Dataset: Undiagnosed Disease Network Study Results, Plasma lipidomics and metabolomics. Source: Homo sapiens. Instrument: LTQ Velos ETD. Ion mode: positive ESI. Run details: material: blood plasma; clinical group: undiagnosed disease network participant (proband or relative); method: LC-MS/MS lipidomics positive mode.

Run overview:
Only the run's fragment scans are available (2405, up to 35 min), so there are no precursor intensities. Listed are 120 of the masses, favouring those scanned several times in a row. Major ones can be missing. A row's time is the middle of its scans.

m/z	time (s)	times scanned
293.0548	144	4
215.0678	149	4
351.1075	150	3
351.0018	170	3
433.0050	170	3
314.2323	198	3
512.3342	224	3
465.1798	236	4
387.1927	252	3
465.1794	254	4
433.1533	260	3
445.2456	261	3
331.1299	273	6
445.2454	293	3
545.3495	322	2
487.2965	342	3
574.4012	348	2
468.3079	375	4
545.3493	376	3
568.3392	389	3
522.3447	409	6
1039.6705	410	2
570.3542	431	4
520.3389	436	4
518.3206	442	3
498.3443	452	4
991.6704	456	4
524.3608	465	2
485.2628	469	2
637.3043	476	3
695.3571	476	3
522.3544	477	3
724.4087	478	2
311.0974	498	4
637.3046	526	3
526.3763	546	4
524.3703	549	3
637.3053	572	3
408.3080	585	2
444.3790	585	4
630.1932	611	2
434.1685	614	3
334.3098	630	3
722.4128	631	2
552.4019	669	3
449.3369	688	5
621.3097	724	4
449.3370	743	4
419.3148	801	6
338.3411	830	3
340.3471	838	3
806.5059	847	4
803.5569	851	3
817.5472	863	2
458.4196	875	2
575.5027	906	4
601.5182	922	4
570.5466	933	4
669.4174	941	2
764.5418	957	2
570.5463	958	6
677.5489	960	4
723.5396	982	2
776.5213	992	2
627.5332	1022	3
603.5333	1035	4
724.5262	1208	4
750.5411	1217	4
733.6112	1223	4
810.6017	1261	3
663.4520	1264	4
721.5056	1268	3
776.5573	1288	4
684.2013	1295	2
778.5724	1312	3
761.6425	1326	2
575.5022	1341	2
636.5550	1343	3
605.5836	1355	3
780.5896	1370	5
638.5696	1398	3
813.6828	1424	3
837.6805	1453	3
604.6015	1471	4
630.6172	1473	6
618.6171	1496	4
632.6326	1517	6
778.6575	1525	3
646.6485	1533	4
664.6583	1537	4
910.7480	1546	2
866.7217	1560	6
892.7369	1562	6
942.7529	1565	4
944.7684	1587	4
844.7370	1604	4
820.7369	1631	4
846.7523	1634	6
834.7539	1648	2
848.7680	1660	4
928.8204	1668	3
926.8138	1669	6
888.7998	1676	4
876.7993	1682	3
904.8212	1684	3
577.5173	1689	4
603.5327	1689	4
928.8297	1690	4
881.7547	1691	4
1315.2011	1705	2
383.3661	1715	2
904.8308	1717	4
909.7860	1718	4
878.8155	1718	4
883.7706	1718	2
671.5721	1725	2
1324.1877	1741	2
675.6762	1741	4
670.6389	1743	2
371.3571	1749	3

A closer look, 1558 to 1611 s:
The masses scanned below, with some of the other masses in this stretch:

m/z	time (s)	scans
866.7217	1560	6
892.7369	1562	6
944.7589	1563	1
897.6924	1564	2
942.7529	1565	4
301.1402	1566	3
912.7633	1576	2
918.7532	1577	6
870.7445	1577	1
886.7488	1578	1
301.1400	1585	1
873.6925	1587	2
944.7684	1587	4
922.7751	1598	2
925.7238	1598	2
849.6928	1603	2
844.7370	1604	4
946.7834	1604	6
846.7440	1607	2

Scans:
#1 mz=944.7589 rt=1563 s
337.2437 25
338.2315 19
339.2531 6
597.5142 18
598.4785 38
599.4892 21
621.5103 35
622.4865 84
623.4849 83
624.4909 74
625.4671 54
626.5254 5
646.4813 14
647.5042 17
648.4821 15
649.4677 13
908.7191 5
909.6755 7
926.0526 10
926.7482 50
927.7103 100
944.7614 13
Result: Neutral losses: H2O to 926.7482. Ion formula probably C61H100NO6+. The selected precursor is its M+2 isotope peak.

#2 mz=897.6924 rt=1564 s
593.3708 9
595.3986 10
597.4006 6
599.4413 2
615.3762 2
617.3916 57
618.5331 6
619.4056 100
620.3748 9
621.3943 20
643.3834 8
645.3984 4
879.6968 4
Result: Composition C57H94NaO6+; not identified further. This scan alone may not settle the call. Much of the strong signal is not assigned to this ion.

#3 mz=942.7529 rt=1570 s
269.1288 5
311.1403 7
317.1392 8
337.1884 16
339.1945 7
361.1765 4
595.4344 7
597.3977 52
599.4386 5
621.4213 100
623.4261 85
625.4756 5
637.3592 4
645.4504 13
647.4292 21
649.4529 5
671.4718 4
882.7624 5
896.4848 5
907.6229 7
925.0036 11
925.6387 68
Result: Ion formula probably C61H100NO6+.

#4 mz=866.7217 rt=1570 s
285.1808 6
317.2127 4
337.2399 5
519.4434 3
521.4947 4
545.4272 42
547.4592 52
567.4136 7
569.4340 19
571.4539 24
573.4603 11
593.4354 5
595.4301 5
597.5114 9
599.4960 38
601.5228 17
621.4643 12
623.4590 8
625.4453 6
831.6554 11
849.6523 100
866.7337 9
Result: Ion formula probably C55H96NO6+. Much of the strong signal is not assigned to this ion.

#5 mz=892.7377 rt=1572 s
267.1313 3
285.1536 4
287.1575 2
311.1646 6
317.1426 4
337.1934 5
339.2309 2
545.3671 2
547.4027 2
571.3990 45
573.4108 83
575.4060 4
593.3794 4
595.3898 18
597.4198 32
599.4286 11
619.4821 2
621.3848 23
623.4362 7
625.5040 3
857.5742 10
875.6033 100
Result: Assigned ions: 599.4286 C37H59O6+, 571.3990 C35H55O6+, 311.1646 C20H23O3+. Ion formula probably C57H98NO6+.

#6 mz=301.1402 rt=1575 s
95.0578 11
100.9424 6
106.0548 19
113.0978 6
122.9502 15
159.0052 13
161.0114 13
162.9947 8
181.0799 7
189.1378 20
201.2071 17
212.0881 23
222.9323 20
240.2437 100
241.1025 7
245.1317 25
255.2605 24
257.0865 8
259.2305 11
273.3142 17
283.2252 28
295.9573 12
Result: Ion formula probably C16H22NaO4+. This scan alone may not settle the call.

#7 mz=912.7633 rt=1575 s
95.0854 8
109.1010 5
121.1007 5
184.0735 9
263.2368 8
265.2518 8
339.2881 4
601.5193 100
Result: Ion formula probably C57H102NO7+.

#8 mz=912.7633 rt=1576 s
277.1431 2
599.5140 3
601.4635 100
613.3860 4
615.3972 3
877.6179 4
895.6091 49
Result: Ion formula probably C57H102NO7+. This scan alone may not settle the call. Much of the strong signal is not assigned to this ion.

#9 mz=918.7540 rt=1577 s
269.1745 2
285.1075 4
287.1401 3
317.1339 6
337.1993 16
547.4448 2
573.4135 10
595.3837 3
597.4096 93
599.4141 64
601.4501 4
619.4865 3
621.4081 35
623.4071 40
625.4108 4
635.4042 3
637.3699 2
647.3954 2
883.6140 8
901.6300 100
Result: Ion formula probably C59H100NO6+.

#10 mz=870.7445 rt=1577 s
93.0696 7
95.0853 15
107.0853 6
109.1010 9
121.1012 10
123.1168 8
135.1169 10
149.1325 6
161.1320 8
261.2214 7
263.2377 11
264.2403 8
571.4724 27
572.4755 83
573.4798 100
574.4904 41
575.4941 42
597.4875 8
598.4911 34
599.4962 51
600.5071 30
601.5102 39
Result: Ion formula probably C55H98NO6+. The selected precursor is its M+2 isotope peak.

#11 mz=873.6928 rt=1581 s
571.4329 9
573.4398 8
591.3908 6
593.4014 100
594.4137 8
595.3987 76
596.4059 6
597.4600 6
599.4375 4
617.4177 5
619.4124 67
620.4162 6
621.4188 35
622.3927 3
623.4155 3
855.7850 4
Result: Composition C55H94NaO6+; not identified further. This scan alone may not settle the call.

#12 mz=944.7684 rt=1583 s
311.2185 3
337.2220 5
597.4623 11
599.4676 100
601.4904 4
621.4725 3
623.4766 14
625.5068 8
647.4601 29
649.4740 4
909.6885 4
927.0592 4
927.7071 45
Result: Ion formula probably C61H102NO6+.

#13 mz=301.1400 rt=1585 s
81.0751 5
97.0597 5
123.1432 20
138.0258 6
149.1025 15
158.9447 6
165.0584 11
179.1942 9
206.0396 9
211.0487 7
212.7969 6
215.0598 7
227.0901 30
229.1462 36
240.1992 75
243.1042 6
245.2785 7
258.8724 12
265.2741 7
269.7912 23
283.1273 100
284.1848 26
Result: Ion formula probably C16H22NaO4+. This scan alone may not settle the call.

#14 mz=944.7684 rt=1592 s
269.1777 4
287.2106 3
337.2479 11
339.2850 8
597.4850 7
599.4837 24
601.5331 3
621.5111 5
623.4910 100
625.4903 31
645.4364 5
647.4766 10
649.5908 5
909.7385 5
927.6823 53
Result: Assigned ions: 649.5908 C45H77O2+, 599.4837 C42H63O2+. Ion formula probably C61H102NO6+. Confidence 0.85.

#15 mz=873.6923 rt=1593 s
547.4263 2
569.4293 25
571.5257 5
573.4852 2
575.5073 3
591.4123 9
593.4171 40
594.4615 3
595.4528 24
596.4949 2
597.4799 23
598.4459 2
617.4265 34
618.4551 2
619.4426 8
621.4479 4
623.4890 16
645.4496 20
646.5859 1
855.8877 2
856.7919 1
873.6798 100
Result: Ion formula probably C55H94NaO6+. This scan alone may not settle the call.

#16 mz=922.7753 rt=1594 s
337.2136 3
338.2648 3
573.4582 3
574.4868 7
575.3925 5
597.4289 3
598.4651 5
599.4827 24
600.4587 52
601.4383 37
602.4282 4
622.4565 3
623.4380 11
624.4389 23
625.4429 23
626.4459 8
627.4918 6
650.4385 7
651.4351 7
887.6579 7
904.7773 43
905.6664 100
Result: Ion formula probably C59H102NO6+. The selected precursor is its M+2 isotope peak.

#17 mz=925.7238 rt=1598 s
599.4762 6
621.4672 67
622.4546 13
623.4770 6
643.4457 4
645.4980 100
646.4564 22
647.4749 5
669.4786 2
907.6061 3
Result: Composition C59H98NaO6+; not identified further. This scan alone may not settle the call.

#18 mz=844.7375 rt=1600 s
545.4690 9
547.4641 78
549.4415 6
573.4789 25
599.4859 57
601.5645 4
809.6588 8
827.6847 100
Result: Composition C53H98NO6+; not identified further. This scan alone may not settle the call.

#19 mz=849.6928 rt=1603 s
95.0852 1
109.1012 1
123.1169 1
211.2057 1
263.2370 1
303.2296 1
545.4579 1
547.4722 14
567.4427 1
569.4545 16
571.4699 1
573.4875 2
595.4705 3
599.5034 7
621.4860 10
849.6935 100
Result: Ion formula probably C53H94NaO6+.

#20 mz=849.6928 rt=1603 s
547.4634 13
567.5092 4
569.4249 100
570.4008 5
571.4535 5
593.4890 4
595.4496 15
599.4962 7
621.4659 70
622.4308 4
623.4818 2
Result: Composition C53H94NaO6+; not identified further. This scan alone may not settle the call.

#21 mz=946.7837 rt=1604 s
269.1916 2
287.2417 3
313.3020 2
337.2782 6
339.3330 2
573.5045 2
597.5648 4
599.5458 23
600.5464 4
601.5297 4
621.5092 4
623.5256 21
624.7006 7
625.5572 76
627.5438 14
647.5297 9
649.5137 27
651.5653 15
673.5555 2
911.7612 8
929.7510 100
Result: Composition C61H104NO6+; not identified further.

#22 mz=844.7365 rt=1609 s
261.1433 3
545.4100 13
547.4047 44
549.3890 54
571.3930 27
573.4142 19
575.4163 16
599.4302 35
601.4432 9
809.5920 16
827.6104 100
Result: Ion formula probably C53H98NO6+. This scan alone may not settle the call. Much of the strong signal is not assigned to this ion.

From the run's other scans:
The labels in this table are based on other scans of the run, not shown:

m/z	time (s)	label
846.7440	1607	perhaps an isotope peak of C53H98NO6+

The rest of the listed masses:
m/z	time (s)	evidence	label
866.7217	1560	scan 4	tentatively C55H96NO6+ (the spectrum may be mixed)
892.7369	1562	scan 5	tentatively C57H98NO6+
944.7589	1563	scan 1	perhaps an isotope peak of C61H100NO6+
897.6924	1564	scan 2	probably C57H94NaO6+ (the spectrum may be mixed)
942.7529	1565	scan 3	tentatively C61H100NO6+
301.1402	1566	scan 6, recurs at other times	tentatively C16H22NaO4+ (perhaps background, or a peak's tail)
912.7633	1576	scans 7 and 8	tentatively C57H102NO7+
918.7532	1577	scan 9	tentatively C59H100NO6+
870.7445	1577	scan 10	perhaps an isotope peak of C55H98NO6+
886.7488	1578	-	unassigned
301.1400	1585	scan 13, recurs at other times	tentatively C16H22NaO4+ (perhaps background, or a peak's tail)
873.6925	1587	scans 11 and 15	probably C55H94NaO6+
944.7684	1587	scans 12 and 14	tentatively C61H102NO6+
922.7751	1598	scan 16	perhaps an isotope peak of C59H102NO6+
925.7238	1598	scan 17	probably C59H98NaO6+
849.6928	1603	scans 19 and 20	tentatively C53H94NaO6+
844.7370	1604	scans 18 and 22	probably C53H98NO6+
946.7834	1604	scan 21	probably C61H104NO6+